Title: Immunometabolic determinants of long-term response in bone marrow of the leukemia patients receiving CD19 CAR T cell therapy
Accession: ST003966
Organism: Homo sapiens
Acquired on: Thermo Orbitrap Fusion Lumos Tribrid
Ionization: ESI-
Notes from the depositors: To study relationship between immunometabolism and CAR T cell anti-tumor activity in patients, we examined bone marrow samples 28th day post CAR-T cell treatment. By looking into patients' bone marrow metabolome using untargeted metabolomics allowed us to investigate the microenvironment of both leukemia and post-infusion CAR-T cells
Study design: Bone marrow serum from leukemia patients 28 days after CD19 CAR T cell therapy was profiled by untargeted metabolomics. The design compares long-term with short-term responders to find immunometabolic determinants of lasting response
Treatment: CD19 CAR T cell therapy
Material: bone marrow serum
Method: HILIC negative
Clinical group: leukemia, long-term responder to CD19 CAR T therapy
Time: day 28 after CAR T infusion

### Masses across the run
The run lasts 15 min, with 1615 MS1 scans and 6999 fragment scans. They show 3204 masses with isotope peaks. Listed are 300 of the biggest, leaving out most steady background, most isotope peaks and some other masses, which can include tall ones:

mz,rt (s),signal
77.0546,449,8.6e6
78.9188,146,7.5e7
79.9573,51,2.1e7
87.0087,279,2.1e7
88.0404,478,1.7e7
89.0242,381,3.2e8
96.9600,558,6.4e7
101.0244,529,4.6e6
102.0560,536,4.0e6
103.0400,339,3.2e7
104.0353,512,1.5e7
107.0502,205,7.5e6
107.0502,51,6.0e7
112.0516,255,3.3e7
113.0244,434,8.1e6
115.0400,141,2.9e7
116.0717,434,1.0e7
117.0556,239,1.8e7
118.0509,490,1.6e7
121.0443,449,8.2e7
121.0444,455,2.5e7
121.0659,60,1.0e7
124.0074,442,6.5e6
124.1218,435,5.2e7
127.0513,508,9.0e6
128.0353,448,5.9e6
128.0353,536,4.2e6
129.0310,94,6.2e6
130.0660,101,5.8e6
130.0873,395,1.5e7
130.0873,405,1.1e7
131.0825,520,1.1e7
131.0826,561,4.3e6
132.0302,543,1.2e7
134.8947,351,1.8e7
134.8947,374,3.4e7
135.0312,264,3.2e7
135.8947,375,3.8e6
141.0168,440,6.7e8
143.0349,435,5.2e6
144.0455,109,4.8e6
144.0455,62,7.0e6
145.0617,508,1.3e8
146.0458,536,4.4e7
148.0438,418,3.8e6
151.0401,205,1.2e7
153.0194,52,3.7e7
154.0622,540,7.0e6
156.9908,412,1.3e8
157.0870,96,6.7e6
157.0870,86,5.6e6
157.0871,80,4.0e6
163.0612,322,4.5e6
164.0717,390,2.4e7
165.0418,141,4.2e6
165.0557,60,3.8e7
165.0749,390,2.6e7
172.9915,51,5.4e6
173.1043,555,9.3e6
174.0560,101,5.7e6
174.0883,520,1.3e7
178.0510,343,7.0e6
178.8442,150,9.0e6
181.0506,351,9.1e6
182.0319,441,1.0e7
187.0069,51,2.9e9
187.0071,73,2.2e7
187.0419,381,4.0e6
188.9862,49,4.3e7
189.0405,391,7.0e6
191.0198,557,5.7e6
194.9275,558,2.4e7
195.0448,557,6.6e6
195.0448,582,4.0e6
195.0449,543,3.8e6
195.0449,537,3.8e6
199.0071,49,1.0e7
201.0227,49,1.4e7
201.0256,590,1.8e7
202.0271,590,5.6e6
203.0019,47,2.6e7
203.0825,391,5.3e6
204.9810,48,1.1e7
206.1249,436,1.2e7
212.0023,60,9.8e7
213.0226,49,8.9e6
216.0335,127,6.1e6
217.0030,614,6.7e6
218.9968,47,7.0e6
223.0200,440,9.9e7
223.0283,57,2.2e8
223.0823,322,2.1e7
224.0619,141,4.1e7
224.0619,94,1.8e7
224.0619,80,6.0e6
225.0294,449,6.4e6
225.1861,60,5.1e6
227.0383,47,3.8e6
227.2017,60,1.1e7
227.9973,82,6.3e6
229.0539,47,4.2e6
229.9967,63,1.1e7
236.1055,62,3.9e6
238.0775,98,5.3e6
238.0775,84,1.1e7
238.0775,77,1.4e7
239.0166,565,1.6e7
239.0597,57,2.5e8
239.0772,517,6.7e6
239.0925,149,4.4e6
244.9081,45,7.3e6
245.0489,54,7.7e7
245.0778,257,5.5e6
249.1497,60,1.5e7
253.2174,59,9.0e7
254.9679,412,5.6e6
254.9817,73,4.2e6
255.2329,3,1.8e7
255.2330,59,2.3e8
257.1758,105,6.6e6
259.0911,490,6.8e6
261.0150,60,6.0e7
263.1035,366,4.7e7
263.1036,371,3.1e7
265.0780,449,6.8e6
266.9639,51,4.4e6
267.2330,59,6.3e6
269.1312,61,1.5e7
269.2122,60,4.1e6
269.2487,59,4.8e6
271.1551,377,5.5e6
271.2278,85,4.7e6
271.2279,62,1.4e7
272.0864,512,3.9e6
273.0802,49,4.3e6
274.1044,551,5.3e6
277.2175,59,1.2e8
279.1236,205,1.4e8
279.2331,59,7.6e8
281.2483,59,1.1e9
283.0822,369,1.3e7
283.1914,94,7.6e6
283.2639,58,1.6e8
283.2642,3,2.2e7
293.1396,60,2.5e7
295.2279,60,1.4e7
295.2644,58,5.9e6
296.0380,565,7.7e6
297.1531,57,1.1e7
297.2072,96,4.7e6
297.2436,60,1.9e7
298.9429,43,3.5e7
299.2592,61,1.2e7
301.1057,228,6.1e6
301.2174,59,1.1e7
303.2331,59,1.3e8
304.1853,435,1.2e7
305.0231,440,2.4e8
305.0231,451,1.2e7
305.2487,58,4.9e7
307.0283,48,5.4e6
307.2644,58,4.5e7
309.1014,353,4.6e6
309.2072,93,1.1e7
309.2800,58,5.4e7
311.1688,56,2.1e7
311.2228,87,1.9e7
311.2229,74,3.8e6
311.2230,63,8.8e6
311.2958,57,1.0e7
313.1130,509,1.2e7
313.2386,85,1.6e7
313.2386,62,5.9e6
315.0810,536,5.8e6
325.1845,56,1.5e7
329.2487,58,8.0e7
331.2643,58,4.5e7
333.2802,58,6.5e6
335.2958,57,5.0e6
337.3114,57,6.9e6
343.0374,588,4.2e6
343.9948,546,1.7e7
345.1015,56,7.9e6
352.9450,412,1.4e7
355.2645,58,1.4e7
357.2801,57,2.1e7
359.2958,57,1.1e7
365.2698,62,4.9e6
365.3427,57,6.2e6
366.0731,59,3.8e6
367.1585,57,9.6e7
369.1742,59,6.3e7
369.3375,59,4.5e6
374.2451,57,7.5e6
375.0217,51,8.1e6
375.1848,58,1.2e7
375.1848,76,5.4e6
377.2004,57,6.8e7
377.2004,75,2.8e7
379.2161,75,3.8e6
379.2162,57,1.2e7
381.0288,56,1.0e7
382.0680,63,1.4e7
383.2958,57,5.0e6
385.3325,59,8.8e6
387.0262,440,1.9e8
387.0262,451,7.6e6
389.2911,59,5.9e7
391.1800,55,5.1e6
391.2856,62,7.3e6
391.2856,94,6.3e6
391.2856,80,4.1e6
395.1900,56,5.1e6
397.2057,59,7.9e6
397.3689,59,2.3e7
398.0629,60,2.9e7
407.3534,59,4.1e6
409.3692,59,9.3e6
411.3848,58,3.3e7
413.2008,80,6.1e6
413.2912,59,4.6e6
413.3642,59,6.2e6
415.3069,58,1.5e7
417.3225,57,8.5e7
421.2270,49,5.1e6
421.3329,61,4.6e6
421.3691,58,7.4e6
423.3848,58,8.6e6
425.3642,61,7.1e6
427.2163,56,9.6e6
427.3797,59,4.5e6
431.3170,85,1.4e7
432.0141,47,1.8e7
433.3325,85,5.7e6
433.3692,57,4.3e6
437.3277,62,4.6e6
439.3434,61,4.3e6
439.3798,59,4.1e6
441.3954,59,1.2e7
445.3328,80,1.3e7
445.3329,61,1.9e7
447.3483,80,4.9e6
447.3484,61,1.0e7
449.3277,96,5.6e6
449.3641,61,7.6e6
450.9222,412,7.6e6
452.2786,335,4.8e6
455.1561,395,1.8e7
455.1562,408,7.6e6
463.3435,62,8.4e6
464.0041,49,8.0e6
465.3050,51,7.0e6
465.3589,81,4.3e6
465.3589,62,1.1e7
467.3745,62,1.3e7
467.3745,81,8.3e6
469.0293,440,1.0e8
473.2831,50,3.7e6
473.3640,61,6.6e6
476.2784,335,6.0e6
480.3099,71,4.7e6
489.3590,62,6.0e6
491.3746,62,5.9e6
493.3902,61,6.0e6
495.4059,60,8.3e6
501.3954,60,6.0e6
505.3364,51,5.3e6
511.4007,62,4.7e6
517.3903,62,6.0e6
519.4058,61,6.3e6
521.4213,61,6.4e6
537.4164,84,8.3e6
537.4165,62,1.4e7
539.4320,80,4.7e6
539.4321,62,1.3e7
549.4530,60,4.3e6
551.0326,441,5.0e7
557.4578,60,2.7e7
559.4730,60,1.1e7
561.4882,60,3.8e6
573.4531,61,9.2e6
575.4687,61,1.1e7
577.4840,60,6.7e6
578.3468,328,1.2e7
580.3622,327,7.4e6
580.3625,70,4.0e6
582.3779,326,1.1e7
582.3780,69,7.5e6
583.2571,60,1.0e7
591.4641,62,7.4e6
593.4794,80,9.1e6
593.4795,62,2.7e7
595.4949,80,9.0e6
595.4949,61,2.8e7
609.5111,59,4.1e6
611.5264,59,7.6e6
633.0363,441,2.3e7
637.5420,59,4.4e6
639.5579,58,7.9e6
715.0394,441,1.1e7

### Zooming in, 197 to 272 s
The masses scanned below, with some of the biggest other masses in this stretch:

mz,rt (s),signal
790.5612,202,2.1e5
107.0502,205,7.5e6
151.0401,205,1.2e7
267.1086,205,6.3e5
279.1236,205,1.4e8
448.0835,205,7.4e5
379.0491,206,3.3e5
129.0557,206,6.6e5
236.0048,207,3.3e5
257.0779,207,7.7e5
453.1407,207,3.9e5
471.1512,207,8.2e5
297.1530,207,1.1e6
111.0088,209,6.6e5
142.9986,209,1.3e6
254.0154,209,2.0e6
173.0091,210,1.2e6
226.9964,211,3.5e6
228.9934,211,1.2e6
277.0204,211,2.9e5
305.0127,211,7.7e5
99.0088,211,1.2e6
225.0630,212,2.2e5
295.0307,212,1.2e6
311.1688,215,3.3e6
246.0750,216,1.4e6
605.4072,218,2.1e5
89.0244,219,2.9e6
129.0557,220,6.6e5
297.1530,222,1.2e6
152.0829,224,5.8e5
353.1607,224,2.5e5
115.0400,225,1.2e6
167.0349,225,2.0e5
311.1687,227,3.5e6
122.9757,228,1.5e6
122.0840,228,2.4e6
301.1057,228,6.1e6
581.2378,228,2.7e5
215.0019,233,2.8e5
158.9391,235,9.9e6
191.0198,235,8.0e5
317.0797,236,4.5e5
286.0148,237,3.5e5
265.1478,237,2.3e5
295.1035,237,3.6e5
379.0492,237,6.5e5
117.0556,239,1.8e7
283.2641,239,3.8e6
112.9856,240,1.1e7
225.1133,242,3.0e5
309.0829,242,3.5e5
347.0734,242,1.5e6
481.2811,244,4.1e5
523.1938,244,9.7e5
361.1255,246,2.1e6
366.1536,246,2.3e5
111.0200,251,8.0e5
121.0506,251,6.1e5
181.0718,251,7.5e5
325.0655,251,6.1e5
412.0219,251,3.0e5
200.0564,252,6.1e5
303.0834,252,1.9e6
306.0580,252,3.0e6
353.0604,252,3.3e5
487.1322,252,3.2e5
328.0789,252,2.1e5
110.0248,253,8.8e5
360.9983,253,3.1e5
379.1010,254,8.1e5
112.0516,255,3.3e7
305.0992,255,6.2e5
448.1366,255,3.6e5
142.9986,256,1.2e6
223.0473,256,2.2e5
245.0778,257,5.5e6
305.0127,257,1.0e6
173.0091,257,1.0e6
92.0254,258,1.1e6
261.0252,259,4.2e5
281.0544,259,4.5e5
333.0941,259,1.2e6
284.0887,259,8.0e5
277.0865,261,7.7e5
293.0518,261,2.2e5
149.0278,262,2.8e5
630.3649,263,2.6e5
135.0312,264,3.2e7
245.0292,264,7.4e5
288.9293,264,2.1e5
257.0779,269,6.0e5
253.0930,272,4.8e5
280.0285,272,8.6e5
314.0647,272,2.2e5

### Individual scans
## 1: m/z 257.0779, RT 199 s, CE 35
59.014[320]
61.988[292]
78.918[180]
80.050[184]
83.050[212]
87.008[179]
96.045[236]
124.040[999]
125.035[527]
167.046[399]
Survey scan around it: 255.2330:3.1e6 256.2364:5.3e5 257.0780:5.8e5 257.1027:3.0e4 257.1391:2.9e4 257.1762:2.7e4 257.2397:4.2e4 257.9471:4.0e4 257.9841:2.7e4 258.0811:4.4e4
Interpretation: Composition C10H13N2O6-; not identified further.
Peak formulas, by exact mass: 59.014 C2H3O2- (loss of C8H10N2O4); 80.050 C5H6N- (loss of C5H7NO6); 83.050 C5H7O- (loss of C5H6N2O5); 87.008 C3H3O3- (loss of C7H10N2O3); 96.045 C5H6NO- (loss of C5H7NO5); 124.040 C6H6NO2- (loss of C4H7NO4); 125.035 C5H5N2O2- (loss of C5H8O4); 167.046 C7H7N2O3- (loss of C3H6O3)

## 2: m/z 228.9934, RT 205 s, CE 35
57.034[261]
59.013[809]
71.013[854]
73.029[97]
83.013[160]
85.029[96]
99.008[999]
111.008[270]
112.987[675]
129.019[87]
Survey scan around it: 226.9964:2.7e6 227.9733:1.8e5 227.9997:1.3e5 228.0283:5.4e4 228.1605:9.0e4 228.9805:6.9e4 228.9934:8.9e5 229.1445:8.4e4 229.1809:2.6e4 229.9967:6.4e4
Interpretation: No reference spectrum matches. No formula scored well. Low-mass fragments fit 129.019 C5H5O4-, 111.008 C5H3O3-, 99.008 C4H3O3-, 83.013 C4H3O2-, 71.013 C3H3O2-, 59.013 C2H3O2-.

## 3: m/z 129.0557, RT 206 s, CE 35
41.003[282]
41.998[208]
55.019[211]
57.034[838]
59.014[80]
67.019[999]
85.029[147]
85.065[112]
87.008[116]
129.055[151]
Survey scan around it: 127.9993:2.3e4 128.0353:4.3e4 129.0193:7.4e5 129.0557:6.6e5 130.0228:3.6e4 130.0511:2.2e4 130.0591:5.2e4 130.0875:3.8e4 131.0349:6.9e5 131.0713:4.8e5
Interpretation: Composition C6H9O3-; not identified further.
Peak formulas, by exact mass: 41.003 C2HO- (loss of C4H8O2); 55.019 C3H3O- (loss of C3H6O2); 57.034 C3H5O- (loss of C3H4O2); 59.014 C2H3O2- (loss of C4H6O); 67.019 C4H3O- (loss of C2H6O2); 85.029 C4H5O2- (loss of C2H4O); 85.065 C5H9O- (loss of CO2); 87.008 C3H3O3- (loss of C3H6); 129.055 C6H9O3- precursor

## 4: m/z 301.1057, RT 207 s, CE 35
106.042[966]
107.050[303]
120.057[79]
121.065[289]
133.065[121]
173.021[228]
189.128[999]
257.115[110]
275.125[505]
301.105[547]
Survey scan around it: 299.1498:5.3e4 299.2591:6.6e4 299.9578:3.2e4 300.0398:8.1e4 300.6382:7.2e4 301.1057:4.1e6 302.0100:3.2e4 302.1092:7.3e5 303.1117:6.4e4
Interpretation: C15H18NaO5-; most likely C15H20O5 as [M+Na-2H]-. No structure assigned. This ion alone may not settle the call.
Peak formulas, by exact mass: 106.042 C7H6O-•; 107.050 C7H7O- (loss of C8H11NaO4); 121.065 C8H9O- (loss of C7H9NaO4); 133.065 C9H9O- (loss of C6H9NaO4); 173.021 C8H6NaO3- (loss of C7H12O2); 189.128 C13H17O- (loss of C2HNaO4); 257.115 C14H18NaO3- (loss of CO2); 301.105 C15H18NaO5- precursor

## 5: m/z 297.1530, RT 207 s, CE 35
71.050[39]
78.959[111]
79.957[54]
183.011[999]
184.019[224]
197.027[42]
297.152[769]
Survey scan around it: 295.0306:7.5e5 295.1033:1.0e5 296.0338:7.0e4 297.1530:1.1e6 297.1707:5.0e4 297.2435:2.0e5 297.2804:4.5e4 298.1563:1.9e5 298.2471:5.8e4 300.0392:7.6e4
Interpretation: C16H25O3S-; most likely C16H26O3S as [M-H]-. No structure assigned.
Candidates for C16H26O3S [M-H]-, with the chance of each: 4-decan-3-ylbenzenesulfonic acid, CCCCCCCC(CC)c1ccc(S(=O)(=O)O)cc1 (0.12); 4-decan-2-ylbenzenesulfonic acid, CCCCCCCCC(C)c1ccc(S(=O)(=O)O)cc1 (0.07); 4-decylbenzenesulfonic acid, CCCCCCCCCCc1ccc(S(=O)(=O)O)cc1 (0.05); 4-decan-5-ylbenzenesulfonic acid, CCCCCC(CCCC)c1ccc(S(=O)(=O)O)cc1 (0.04); C10-LAS, CCCCCCC(CCC)c1ccc(S(=O)(=O)O)cc1 (0.04); other (0.68)
Peak formulas, by exact mass: 183.011 C8H7O3S- (loss of C8H18); 184.019 C8H8O3S-•; 197.027 C9H9O3S- (loss of C7H16); 297.152 C16H25O3S- precursor

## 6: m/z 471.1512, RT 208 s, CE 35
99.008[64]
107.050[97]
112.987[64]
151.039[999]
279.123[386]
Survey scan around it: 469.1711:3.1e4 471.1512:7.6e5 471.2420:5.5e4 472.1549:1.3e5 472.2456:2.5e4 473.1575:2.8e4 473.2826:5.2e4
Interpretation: Formula only (level 4): C21H28O12, [M-H]-.
Peak formulas, by exact mass: 99.008 C4H3O3-; 107.050 C7H7O-; 112.987 C4HO4-; 151.039 C8H7O3-; 279.123 C15H19O5- (loss of C6H8O7)

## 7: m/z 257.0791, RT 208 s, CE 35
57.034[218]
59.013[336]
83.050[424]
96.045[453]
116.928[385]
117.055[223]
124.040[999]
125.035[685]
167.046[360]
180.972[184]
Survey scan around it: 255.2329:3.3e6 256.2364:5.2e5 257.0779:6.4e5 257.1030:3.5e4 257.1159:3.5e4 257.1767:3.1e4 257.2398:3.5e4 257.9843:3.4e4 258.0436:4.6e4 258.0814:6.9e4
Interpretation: Composition C10H13N2O6-; not identified further.
Peak formulas, by exact mass: 57.034 C3H5O-; 59.013 C2H3O2- (loss of C8H10N2O4); 83.050 C5H7O- (loss of C5H6N2O5); 96.045 C5H6NO- (loss of C5H7NO5); 117.055 C5H9O3- (loss of C5H4N2O3); 124.040 C6H6NO2- (loss of C4H7NO4); 125.035 C5H5N2O2- (loss of C5H8O4); 167.046 C7H7N2O3- (loss of C3H6O3)

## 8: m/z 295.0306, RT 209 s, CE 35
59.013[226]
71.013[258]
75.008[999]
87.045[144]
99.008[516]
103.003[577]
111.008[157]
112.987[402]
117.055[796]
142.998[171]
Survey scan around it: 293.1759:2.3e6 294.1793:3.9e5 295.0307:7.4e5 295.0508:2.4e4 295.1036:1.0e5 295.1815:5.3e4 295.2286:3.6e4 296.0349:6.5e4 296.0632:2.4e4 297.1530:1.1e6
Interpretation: Ion formula probably C9H11O11-.
Peak formulas, by exact mass: 59.013 C2H3O2-; 71.013 C3H3O2-; 75.008 C2H3O3-; 87.045 C4H7O2-; 99.008 C4H3O3- (loss of C5H8O8); 103.003 C3H3O4- (loss of C6H8O7); 111.008 C5H3O3- (loss of C4H8O8); 112.987 C4HO4- (loss of C5H10O7); 117.055 C5H9O3- (loss of C4H2O8); 142.998 C5H3O5- (loss of C4H8O6)

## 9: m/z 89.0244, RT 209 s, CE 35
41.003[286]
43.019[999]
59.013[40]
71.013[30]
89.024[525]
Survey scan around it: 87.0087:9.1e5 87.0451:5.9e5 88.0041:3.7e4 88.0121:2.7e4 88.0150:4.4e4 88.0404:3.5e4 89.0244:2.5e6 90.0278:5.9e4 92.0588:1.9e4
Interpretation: Composition C3H5O3-; not identified further.
Peak formulas, by exact mass: 41.003 C2HO- (loss of CH4O2); 43.019 C2H3O- (loss of CH2O2); 89.024 C3H5O3- precursor

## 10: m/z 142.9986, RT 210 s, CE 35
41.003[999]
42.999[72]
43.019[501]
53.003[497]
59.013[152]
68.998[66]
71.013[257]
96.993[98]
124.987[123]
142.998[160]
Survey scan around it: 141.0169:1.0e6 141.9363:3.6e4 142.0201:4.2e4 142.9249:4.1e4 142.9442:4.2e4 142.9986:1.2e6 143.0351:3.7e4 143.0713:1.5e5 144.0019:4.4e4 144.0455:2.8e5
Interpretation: Elutes with scan 8, which has this ion among its fragments, so it may be a piece formed before the scan. Going by this scan only: Composition C5H3O5-; not identified further.
Peak formulas, by exact mass: 41.003 C2HO- (loss of C3H2O4); 43.019 C2H3O- (loss of C3O4); 53.003 C3HO- (loss of C2H2O4); 59.013 C2H3O2- (loss of C3O3); 68.998 C3HO2- (loss of C2H2O3); 71.013 C3H3O2- (loss of C2O3); 96.993 C4HO3- (loss of CH2O2); 142.998 C5H3O5- precursor

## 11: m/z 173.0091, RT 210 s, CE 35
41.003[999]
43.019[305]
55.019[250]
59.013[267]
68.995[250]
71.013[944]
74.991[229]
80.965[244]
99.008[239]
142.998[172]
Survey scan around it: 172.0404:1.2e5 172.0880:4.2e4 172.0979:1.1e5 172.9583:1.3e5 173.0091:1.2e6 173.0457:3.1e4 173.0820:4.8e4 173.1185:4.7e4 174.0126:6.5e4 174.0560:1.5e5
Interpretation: Composition C6H5O6-; not identified further.
Peak formulas, by exact mass: 41.003 C2HO- (loss of C4H4O5); 43.019 C2H3O- (loss of C4H2O5); 55.019 C3H3O- (loss of C3H2O5); 59.013 C2H3O2- (loss of C4H2O4); 71.013 C3H3O2- (loss of C3H2O4); 99.008 C4H3O3- (loss of C2H2O3); 142.998 C5H3O5- (loss of CH2O)

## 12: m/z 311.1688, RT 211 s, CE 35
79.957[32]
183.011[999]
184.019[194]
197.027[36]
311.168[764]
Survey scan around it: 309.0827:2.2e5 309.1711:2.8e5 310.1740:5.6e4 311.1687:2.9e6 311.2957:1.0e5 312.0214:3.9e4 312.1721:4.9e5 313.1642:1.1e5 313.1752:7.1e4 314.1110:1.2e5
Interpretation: C17H27O3S-; most likely C17H28O3S as [M-H]-. No structure assigned.
Candidates for C17H28O3S [M-H]-, with the chance of each: 4-undecan-3-ylbenzenesulfonic acid, CCCCCCCCC(CC)c1ccc(S(=O)(=O)O)cc1 (0.13); 4-undecan-6-ylbenzenesulfonic acid, CCCCCC(CCCCC)c1ccc(S(=O)(=O)O)cc1 (0.11); C11-LAS, CCCCCCC(CCCC)c1ccc(S(=O)(=O)O)cc1 (0.07); 4-undecan-2-ylbenzenesulfonic acid, CCCCCCCCCC(C)c1ccc(S(=O)(=O)O)cc1 (0.07); other (0.62)
Peak formulas, by exact mass: 183.011 C8H7O3S- (loss of C9H20); 184.019 C8H8O3S-•; 311.168 C17H27O3S- precursor

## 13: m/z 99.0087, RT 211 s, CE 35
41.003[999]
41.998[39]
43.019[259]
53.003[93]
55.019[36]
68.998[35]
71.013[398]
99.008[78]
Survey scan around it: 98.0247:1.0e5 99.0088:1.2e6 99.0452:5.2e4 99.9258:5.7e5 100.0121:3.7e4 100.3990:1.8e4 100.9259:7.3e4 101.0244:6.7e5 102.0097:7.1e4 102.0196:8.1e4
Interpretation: Elutes with scan 8, whose fragments include this mass, so it may be a piece formed before the scan. From this scan alone: Composition C4H3O3-; not identified further.
Peak formulas, by exact mass: 41.003 C2HO- (loss of C2H2O2); 43.019 C2H3O- (loss of C2O2); 53.003 C3HO- (loss of CH2O2); 71.013 C3H3O2- (loss of CO); 99.008 C4H3O3- precursor

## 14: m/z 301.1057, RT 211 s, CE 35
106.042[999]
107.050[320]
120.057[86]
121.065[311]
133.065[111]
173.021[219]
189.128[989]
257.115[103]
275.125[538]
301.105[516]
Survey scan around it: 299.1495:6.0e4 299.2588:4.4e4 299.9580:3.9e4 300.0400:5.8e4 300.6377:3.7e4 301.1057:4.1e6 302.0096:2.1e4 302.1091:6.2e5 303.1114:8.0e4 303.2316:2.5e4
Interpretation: C15H18NaO5-; most likely C15H20O5 as [M+Na-2H]-. No structure assigned. Likely class: Benzene and substituted derivatives. This ion alone may not settle the call.
Peak formulas, by exact mass: 106.042 C7H6O-•; 107.050 C7H7O- (loss of C8H11NaO4); 121.065 C8H9O- (loss of C7H9NaO4); 133.065 C9H9O- (loss of C6H9NaO4); 173.021 C8H6NaO3- (loss of C7H12O2); 189.128 C13H17O- (loss of C2HNaO4); 257.115 C14H18NaO3- (loss of CO2); 301.105 C15H18NaO5- precursor

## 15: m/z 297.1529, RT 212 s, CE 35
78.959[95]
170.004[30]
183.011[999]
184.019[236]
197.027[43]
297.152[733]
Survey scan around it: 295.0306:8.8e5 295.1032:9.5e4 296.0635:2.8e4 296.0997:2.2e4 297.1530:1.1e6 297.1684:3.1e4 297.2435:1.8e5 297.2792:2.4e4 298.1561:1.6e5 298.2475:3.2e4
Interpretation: C16H25O3S-; most likely C16H26O3S as [M-H]-. No structure assigned.
Candidates for C16H26O3S [M-H]-, with the chance of each: 4-decan-3-ylbenzenesulfonic acid, CCCCCCCC(CC)c1ccc(S(=O)(=O)O)cc1 (0.12); 4-decan-2-ylbenzenesulfonic acid, CCCCCCCCC(C)c1ccc(S(=O)(=O)O)cc1 (0.07); 4-decylbenzenesulfonic acid, CCCCCCCCCCc1ccc(S(=O)(=O)O)cc1 (0.05); 4-decan-5-ylbenzenesulfonic acid, CCCCCC(CCCC)c1ccc(S(=O)(=O)O)cc1 (0.04); C10-LAS, CCCCCCC(CCC)c1ccc(S(=O)(=O)O)cc1 (0.04); other (0.68)
Peak formulas, by exact mass: 183.011 C8H7O3S- (loss of C8H18); 184.019 C8H8O3S-•; 197.027 C9H9O3S- (loss of C7H16); 297.152 C16H25O3S- precursor

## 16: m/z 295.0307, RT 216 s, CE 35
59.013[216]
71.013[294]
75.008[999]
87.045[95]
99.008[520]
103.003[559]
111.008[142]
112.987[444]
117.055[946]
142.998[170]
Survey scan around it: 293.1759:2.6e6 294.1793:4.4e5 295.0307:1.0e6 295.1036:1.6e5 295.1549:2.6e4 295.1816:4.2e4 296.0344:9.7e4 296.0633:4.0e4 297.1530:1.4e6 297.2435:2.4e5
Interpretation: Ion formula probably C9H11O11-.
Peak formulas, by exact mass: 59.013 C2H3O2-; 71.013 C3H3O2-; 75.008 C2H3O3-; 87.045 C4H7O2-; 99.008 C4H3O3- (loss of C5H8O8); 103.003 C3H3O4- (loss of C6H8O7); 111.008 C5H3O3- (loss of C4H8O8); 112.987 C4HO4- (loss of C5H10O7); 117.055 C5H9O3- (loss of C4H2O8); 142.998 C5H3O5- (loss of C4H8O6)

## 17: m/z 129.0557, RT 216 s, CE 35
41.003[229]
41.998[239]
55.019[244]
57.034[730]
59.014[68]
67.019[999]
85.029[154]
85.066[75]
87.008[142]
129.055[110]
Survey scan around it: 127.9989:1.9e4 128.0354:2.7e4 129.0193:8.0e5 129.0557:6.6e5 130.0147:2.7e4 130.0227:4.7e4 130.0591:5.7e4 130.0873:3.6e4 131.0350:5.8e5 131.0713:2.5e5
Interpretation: Composition C6H9O3-; not identified further.
Peak formulas, by exact mass: 41.003 C2HO- (loss of C4H8O2); 55.019 C3H3O- (loss of C3H6O2); 57.034 C3H5O- (loss of C3H4O2); 59.014 C2H3O2- (loss of C4H6O); 67.019 C4H3O- (loss of C2H6O2); 85.029 C4H5O2- (loss of C2H4O); 85.066 C5H9O- (loss of CO2); 87.008 C3H3O3- (loss of C3H6); 129.055 C6H9O3- precursor

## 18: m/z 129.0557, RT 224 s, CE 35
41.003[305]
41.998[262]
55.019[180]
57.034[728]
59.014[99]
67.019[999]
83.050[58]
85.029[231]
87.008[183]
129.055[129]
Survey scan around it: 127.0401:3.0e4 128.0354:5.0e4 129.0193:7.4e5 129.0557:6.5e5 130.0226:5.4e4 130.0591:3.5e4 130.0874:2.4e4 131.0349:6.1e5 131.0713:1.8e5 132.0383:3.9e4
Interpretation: Composition C6H9O3-; not identified further.
Peak formulas, by exact mass: 41.003 C2HO- (loss of C4H8O2); 55.019 C3H3O- (loss of C3H6O2); 57.034 C3H5O- (loss of C3H4O2); 59.014 C2H3O2- (loss of C4H6O); 67.019 C4H3O- (loss of C2H6O2); 83.050 C5H7O- (loss of CH2O2); 85.029 C4H5O2- (loss of C2H4O); 87.008 C3H3O3- (loss of C3H6); 129.055 C6H9O3- precursor

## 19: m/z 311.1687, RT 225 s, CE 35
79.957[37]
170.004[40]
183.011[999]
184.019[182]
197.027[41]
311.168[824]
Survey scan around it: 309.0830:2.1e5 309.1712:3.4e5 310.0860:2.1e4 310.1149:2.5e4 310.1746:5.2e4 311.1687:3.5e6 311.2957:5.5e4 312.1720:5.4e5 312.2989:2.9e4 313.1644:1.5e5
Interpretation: C17H27O3S-; most likely C17H28O3S as [M-H]-. No structure assigned.
Candidates for C17H28O3S [M-H]-, with the chance of each: 4-undecan-3-ylbenzenesulfonic acid, CCCCCCCCC(CC)c1ccc(S(=O)(=O)O)cc1 (0.13); 4-undecan-6-ylbenzenesulfonic acid, CCCCCC(CCCCC)c1ccc(S(=O)(=O)O)cc1 (0.11); C11-LAS, CCCCCCC(CCCC)c1ccc(S(=O)(=O)O)cc1 (0.07); 4-undecan-2-ylbenzenesulfonic acid, CCCCCCCCCC(C)c1ccc(S(=O)(=O)O)cc1 (0.07); other (0.62)
Peak formulas, by exact mass: 183.011 C8H7O3S- (loss of C9H20); 184.019 C8H8O3S-•; 197.027 C9H9O3S- (loss of C8H18); 311.168 C17H27O3S- precursor

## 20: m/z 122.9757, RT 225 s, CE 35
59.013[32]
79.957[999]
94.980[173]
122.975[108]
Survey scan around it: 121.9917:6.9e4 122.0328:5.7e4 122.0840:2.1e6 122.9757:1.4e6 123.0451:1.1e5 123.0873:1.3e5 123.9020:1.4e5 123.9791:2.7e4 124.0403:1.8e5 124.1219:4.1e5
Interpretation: C2H3O4S-; most likely C2H4O4S as [M-H]-. No structure assigned.
Candidates for C2H4O4S [M-H]-, with the chance of each: Sulfoacetaldehyde, O=CCS(=O)(=O)O (0.48); oxirane-2-sulfonic acid, O=S(=O)(O)C1CO1 (0.04); other (0.48)
Peak formulas, by exact mass: 94.980 CH3O3S- (loss of CO); 122.975 C2H3O4S- precursor

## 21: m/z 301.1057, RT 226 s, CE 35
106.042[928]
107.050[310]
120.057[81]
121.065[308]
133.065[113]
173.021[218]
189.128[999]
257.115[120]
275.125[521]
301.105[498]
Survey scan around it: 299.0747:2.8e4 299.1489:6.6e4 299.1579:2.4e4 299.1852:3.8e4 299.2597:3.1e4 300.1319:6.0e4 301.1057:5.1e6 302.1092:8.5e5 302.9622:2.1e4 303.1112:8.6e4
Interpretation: C15H18NaO5-; most likely C15H20O5 as [M+Na-2H]-. No structure assigned. Likely class: Benzene and substituted derivatives. This ion alone may not settle the call.
Peak formulas, by exact mass: 106.042 C7H6O-•; 107.050 C7H7O- (loss of C8H11NaO4); 121.065 C8H9O- (loss of C7H9NaO4); 133.065 C9H9O- (loss of C6H9NaO4); 173.021 C8H6NaO3- (loss of C7H12O2); 189.128 C13H17O- (loss of C2HNaO4); 257.115 C14H18NaO3- (loss of CO2); 301.105 C15H18NaO5- precursor

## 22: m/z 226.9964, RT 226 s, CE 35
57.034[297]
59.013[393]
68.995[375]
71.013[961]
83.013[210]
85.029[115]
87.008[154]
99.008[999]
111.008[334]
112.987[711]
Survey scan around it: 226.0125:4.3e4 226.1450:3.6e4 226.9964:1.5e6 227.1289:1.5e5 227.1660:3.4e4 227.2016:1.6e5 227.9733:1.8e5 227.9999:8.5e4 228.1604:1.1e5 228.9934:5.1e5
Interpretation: C6H8ClO7-; most likely C6H8O7 as [M+Cl]-. No structure assigned. This ion alone may not settle the call.
Peak formulas, by exact mass: 57.034 C3H5O- (loss of C3H3ClO6); 59.013 C2H3O2- (loss of C4H5ClO5); 71.013 C3H3O2- (loss of C3H5ClO5); 83.013 C4H3O2- (loss of C2H5ClO5); 85.029 C4H5O2- (loss of C2H3ClO5); 87.008 C3H3O3- (loss of C3H5ClO4); 99.008 C4H3O3- (loss of C2H5ClO4); 111.008 C5H3O3-; 112.987 C4HO4-

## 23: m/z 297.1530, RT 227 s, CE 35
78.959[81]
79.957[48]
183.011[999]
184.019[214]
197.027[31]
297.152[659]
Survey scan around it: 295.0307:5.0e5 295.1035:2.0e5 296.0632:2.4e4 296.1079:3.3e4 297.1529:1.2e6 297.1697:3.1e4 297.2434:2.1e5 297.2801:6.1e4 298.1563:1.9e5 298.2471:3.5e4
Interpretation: C16H25O3S-; most likely C16H26O3S as [M-H]-. No structure assigned.
Candidates for C16H26O3S [M-H]-, with the chance of each: 4-decan-3-ylbenzenesulfonic acid, CCCCCCCC(CC)c1ccc(S(=O)(=O)O)cc1 (0.12); 4-decan-2-ylbenzenesulfonic acid, CCCCCCCCC(C)c1ccc(S(=O)(=O)O)cc1 (0.07); 4-decylbenzenesulfonic acid, CCCCCCCCCCc1ccc(S(=O)(=O)O)cc1 (0.05); 4-decan-5-ylbenzenesulfonic acid, CCCCCC(CCCC)c1ccc(S(=O)(=O)O)cc1 (0.04); C10-LAS, CCCCCCC(CCC)c1ccc(S(=O)(=O)O)cc1 (0.04); other (0.68)
Peak formulas, by exact mass: 183.011 C8H7O3S- (loss of C8H18); 184.019 C8H8O3S-•; 297.152 C16H25O3S- precursor

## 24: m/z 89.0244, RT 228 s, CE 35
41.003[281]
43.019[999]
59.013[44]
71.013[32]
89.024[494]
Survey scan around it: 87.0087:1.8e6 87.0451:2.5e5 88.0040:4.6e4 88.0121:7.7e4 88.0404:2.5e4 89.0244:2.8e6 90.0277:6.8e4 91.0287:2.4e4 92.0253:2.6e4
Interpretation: Composition C3H5O3-; not identified further.
Peak formulas, by exact mass: 41.003 C2HO- (loss of CH4O2); 43.019 C2H3O- (loss of CH2O2); 59.013 C2H3O2- (loss of CH2O); 89.024 C3H5O3- precursor

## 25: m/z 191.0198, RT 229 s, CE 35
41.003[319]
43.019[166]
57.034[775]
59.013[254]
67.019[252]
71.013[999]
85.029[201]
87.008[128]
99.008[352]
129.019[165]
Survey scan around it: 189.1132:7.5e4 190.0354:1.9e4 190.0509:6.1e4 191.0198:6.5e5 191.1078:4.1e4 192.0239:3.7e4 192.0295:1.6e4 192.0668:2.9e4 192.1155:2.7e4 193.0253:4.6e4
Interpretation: Composition C6H7O7-; not identified further.
Peak formulas, by exact mass: 41.003 C2HO- (loss of C4H6O6); 43.019 C2H3O- (loss of C4H4O6); 57.034 C3H5O- (loss of C3H2O6); 59.013 C2H3O2- (loss of C4H4O5); 67.019 C4H3O- (loss of C2H4O6); 71.013 C3H3O2- (loss of C3H4O5); 85.029 C4H5O2- (loss of C2H2O5); 87.008 C3H3O3- (loss of C3H4O4); 99.008 C4H3O3- (loss of C2H4O4); 129.019 C5H5O4- (loss of CH2O3)

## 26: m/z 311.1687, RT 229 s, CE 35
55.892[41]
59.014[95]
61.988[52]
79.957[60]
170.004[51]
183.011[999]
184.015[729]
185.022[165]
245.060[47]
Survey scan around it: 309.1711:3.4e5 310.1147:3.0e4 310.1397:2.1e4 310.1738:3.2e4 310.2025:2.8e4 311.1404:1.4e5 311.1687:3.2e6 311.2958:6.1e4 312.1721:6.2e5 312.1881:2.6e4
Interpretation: C17H27O3S-; most likely C17H28O3S as [M-H]-. No structure assigned.
Candidates for C17H28O3S [M-H]-, with the chance of each: 4-undecan-3-ylbenzenesulfonic acid, CCCCCCCCC(CC)c1ccc(S(=O)(=O)O)cc1 (0.08); 4-undecylbenzenesulfonic acid, CCCCCCCCCCCc1ccc(S(=O)(=O)O)cc1 (0.06); C11-LAS, CCCCCCC(CCCC)c1ccc(S(=O)(=O)O)cc1 (0.04); 4-undecan-2-ylbenzenesulfonic acid, CCCCCCCCCC(C)c1ccc(S(=O)(=O)O)cc1 (0.04); 4-undecan-4-ylbenzenesulfonic acid, CCCCCCCC(CCC)c1ccc(S(=O)(=O)O)cc1 (in silico) (0.03); other (0.75)
Peak formulas, by exact mass: 59.014 C2H3O2-; 183.011 C8H7O3S- (loss of C9H20)

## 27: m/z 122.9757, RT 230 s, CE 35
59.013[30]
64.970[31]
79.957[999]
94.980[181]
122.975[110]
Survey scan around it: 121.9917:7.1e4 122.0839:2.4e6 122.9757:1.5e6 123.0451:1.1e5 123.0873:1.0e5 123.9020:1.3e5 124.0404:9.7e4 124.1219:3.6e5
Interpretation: C2H3O4S-; most likely C2H4O4S as [M-H]-. No structure assigned.
Candidates for C2H4O4S [M-H]-, with the chance of each: Sulfoacetaldehyde, O=CCS(=O)(=O)O (0.48); oxirane-2-sulfonic acid, O=S(=O)(O)C1CO1 (0.04); other (0.48)
Peak formulas, by exact mass: 94.980 CH3O3S- (loss of CO); 122.975 C2H3O4S- precursor

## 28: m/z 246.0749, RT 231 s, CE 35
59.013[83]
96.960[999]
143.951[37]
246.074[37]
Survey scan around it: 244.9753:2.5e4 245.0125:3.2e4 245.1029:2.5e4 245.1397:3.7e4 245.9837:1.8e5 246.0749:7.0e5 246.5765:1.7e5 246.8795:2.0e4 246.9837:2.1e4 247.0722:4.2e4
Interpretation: Likely inorganic or metal-containing ion.

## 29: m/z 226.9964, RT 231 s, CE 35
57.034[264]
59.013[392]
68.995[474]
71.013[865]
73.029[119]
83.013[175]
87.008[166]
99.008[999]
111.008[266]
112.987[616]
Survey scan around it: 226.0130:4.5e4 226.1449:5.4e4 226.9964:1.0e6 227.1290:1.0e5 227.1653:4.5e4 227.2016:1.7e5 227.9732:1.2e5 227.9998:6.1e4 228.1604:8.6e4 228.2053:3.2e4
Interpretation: C6H8ClO7-; most likely C6H8O7 as [M+Cl]-. No structure assigned. This ion alone may not settle the call.
Peak formulas, by exact mass: 57.034 C3H5O- (loss of C3H3ClO6); 59.013 C2H3O2- (loss of C4H5ClO5); 71.013 C3H3O2- (loss of C3H5ClO5); 73.029 C3H5O2- (loss of C3H3ClO5); 83.013 C4H3O2- (loss of C2H5ClO5); 87.008 C3H3O3- (loss of C3H5ClO4); 99.008 C4H3O3- (loss of C2H5ClO4); 111.008 C5H3O3-; 112.987 C4HO4-

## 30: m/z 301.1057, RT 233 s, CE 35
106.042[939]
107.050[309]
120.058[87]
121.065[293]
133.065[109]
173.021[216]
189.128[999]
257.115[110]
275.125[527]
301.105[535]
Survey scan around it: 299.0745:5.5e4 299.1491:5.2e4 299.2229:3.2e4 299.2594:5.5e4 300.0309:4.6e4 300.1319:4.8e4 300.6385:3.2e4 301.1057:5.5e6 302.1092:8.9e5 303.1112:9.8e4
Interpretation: C15H18NaO5-; most likely C15H20O5 as [M+Na-2H]-. No structure assigned. This ion alone may not settle the call.
Peak formulas, by exact mass: 106.042 C7H6O-•; 107.050 C7H7O- (loss of C8H11NaO4); 121.065 C8H9O- (loss of C7H9NaO4); 133.065 C9H9O- (loss of C6H9NaO4); 173.021 C8H6NaO3- (loss of C7H12O2); 189.128 C13H17O- (loss of C2HNaO4); 257.115 C14H18NaO3- (loss of CO2); 301.105 C15H18NaO5- precursor

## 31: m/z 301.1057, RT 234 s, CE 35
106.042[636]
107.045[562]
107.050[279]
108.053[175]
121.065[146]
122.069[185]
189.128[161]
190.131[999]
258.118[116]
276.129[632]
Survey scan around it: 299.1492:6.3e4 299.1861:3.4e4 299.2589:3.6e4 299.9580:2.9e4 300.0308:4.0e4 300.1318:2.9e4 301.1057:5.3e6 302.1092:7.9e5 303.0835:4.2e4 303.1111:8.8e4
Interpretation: Composition C15H18NaO5-; not identified further. This ion alone may not settle the call. Some main peaks are unassigned, so the spectrum may be mixed.

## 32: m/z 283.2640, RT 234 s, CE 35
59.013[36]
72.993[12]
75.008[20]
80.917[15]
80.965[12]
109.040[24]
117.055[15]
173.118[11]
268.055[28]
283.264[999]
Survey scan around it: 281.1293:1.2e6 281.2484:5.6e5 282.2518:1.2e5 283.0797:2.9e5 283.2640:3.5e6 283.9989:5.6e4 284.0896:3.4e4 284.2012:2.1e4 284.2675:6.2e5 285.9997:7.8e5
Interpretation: Ion formula probably C18H35O2-.

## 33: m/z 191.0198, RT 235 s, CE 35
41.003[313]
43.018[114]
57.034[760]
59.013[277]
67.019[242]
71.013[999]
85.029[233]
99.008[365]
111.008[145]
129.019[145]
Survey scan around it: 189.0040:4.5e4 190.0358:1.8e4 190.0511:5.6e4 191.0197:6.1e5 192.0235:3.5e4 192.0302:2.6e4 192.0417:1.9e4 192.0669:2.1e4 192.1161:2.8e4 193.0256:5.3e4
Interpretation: C6H7O7-; most likely C6H8O7 as [M-H]-. No structure assigned.
Candidates for C6H8O7 [M-H]-, with the chance of each: Citric acid, O=C(O)CC(O)(CC(=O)O)C(=O)O (0.29); 3,5,6-trihydroxy-4-oxooxane-2-carboxylic acid, O=C1C(O)C(O)OC(C(=O)O)C1O (0.12); Isocitric acid, O=C(O)CC(C(=O)O)C(O)C(=O)O (0.10); Glucaro-1,4-lactone, O=C1OC(C(O)C(=O)O)C(O)C1O (0.08); other (0.41)
Peak formulas, by exact mass: 41.003 C2HO- (loss of C4H6O6); 43.018 C2H3O- (loss of C4H4O6); 57.034 C3H5O- (loss of C3H2O6); 59.013 C2H3O2- (loss of C4H4O5); 67.019 C4H3O- (loss of C2H4O6); 71.013 C3H3O2- (loss of C3H4O5); 85.029 C4H5O2- (loss of C2H2O5); 99.008 C4H3O3- (loss of C2H4O4); 111.008 C5H3O3- (loss of CH4O4); 129.019 C5H5O4- (loss of CH2O3)

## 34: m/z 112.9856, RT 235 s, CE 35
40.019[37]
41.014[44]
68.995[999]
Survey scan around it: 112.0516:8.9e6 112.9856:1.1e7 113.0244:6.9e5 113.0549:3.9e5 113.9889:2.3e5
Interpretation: [M-H]- of C2HF3O2; a weak lead is Trifluoroacetic acid, O=C(O)C(F)(F)F or something close to it.
Candidates for C2HF3O2 [M-H]-, with the chance of each: Trifluoroacetic acid, O=C(O)C(F)(F)F (0.49); other (0.51)
Peak formulas, by exact mass: 68.995 CF3- (loss of CO2)

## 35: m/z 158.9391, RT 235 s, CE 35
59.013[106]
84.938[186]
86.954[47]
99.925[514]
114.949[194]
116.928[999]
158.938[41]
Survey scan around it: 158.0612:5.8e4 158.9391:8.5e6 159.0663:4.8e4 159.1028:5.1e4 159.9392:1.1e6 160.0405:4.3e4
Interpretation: Likely inorganic or metal-containing ion.

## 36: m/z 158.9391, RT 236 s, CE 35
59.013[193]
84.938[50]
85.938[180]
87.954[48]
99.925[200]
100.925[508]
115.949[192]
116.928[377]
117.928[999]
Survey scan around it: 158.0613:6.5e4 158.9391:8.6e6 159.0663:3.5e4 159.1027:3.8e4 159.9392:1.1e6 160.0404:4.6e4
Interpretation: Likely inorganic or metal-containing ion.

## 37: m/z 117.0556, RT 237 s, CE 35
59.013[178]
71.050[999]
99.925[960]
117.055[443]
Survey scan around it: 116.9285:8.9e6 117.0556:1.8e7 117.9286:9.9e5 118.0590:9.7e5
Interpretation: Composition C5H9O3-; not identified further.
Peak formulas, by exact mass: 59.013 C2H3O2- (loss of C3H6O); 71.050 C4H7O- (loss of CH2O2); 117.055 C5H9O3- precursor

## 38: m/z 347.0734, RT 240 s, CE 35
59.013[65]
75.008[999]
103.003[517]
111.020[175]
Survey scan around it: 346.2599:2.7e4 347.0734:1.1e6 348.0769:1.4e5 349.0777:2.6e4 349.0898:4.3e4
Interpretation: Ion formula probably C12H15N2O10-.
Peak formulas, by exact mass: 59.013 C2H3O2-; 75.008 C2H3O3-; 103.003 C3H3O4-; 111.020 C4H3N2O2-

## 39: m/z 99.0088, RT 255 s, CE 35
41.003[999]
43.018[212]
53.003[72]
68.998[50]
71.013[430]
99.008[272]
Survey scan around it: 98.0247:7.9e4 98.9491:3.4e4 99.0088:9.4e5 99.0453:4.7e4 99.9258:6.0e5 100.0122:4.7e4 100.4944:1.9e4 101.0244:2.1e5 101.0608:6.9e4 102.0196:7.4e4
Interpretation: This mass peaks at the same time as that of scan 22, whose fragments include this mass, so it may be a piece formed before the scan. From this scan alone: Composition C4H3O3-; not identified further.
Peak formulas, by exact mass: 41.003 C2HO- (loss of C2H2O2); 43.018 C2H3O- (loss of C2O2); 53.003 C3HO- (loss of CH2O2); 68.998 C3HO2- (loss of CH2O); 71.013 C3H3O2- (loss of CO); 99.008 C4H3O3- precursor

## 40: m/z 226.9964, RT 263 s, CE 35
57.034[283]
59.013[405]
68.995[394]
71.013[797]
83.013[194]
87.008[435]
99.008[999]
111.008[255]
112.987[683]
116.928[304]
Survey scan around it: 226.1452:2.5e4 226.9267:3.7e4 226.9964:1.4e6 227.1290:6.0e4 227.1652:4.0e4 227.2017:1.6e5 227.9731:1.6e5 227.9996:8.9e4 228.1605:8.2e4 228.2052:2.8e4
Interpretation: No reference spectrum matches. Ranked ion formulas (unconfirmed): C5H8O8P- 0.63; C6H8ClO7- 0.28. If right, neutral C5H9O8P, [M-H]-. If C5H8O8P-: assigned product ions: 112.987 C4HO4-, 111.008 C5H3O3-, 99.008 C4H3O3-, 87.008 C3H3O3-, 83.013 C4H3O2-, 71.013 C3H3O2-, 59.013 C2H3O2-, 57.034 C3H5O-.

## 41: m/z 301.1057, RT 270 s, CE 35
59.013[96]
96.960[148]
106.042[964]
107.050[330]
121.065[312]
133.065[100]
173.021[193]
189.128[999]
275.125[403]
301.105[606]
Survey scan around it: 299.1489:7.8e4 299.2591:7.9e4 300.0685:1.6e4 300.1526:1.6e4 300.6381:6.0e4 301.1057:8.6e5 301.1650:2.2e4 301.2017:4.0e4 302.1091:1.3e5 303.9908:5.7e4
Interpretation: C15H18NaO5-; most likely C15H20O5 as [M+Na-2H]-. No structure assigned. Likely class: Benzene and substituted derivatives. This ion alone may not settle the call.
Peak formulas, by exact mass: 59.013 C2H3O2-; 106.042 C7H6O-•; 107.050 C7H7O- (loss of C8H11NaO4); 121.065 C8H9O- (loss of C7H9NaO4); 133.065 C9H9O- (loss of C6H9NaO4); 173.021 C8H6NaO3- (loss of C7H12O2); 189.128 C13H17O- (loss of C2HNaO4); 301.105 C15H18NaO5- precursor

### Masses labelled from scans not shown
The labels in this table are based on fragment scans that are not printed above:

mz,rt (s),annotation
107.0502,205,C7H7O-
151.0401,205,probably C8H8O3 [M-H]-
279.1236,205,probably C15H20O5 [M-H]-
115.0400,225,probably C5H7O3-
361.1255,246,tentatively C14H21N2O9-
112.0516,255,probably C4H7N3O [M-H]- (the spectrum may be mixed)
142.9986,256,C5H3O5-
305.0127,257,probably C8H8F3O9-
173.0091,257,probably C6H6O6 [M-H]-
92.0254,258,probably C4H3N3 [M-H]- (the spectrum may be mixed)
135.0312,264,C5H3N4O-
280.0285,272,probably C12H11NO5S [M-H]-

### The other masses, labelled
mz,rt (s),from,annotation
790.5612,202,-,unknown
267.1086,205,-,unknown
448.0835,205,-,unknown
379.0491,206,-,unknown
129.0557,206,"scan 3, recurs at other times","C6H9O3- (perhaps background, or a peak's tail)"
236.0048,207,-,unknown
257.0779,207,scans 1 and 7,C10H13N2O6-
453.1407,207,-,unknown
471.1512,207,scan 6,probably C21H28O12 [M-H]-
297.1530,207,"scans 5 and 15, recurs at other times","probably C16H26O3S [M-H]- (perhaps background, or a peak's tail)"
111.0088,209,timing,probably an in-source fragment of the molecule that gives 226.9964 (C6H8O7)
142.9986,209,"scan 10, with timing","C5H3O5-, probably an in-source fragment of the molecule that gives 173.0091 (C6H5O6-)"
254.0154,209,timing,probably [M+NO3]- of the molecule that gives 226.9964 (C6H8O7)
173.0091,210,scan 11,C6H5O6-
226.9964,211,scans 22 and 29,probably C6H8O7 [M+Cl]-
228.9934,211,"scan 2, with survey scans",probably an isotope peak of 226.9964
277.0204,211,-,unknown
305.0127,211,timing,probably [M+CF3COO]- of the molecule that gives 226.9964 (C6H8O7)
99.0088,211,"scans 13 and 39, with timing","C4H3O3-, probably an in-source fragment of the molecule that gives 226.9964 (C6H8O7)"
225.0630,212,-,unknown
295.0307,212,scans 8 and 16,tentatively C9H11O11-
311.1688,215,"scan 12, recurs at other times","probably C17H28O3S [M-H]- (perhaps background, or a peak's tail)"
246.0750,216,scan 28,probably an inorganic or metal-containing ion
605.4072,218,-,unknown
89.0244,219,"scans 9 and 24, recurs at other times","C3H5O3- (perhaps background, or a peak's tail)"
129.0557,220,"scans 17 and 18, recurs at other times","C6H9O3- (perhaps background, or a peak's tail)"
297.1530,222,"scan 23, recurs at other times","probably C16H26O3S [M-H]- (perhaps background, or a peak's tail)"
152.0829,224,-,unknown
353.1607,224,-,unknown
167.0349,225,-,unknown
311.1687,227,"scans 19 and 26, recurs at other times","probably C17H28O3S [M-H]- (perhaps background, or a peak's tail)"
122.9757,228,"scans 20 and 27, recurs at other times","probably C2H4O4S [M-H]- (perhaps background, or a peak's tail)"
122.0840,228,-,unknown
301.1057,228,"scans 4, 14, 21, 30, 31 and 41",probably C15H20O5 [M+Na-2H]-
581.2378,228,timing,probably [2M+Na-2H]- of the molecule that gives 301.1057 (C15H20O5)
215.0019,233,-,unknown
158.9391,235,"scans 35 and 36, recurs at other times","probably an inorganic or metal-containing ion (perhaps background, or a peak's tail)"
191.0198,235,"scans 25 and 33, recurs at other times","probably C6H8O7 [M-H]- (perhaps background, or a peak's tail)"
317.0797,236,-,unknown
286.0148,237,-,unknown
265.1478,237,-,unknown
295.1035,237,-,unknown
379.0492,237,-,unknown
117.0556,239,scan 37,C5H9O3-
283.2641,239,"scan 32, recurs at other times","tentatively C18H35O2- (perhaps background, or a peak's tail)"
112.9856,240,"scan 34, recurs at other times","tentatively Trifluoroacetic acid or an isomer, C2HF3O2 [M-H]-, usually a lab contaminant (perhaps background, or a peak's tail)"
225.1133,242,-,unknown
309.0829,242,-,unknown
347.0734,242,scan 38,tentatively C12H15N2O10-
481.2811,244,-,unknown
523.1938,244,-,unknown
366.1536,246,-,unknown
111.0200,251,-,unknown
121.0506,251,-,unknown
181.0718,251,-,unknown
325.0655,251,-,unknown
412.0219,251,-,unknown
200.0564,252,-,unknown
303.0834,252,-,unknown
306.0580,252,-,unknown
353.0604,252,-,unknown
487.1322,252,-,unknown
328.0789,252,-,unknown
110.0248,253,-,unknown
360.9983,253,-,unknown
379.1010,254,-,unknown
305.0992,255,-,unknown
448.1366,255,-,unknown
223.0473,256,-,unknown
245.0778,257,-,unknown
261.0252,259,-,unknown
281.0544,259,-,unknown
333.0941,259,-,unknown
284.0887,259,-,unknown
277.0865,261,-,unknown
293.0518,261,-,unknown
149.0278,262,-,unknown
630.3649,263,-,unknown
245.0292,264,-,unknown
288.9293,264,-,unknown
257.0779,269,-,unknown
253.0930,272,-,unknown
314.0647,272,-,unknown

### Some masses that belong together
- At 211 s, 5 masses probably come from one molecule, C6H8O7: 226.9964 [M+Cl]-, 254.0154 [M+NO3]-, 305.0127 [M+CF3COO]-, 99.0088 fragment and 111.0088 fragment.
- At 228 s, 2 masses probably come from one molecule, C15H20O5: 301.1057 [M+Na-2H]- and 581.2378 [2M+Na-2H]-.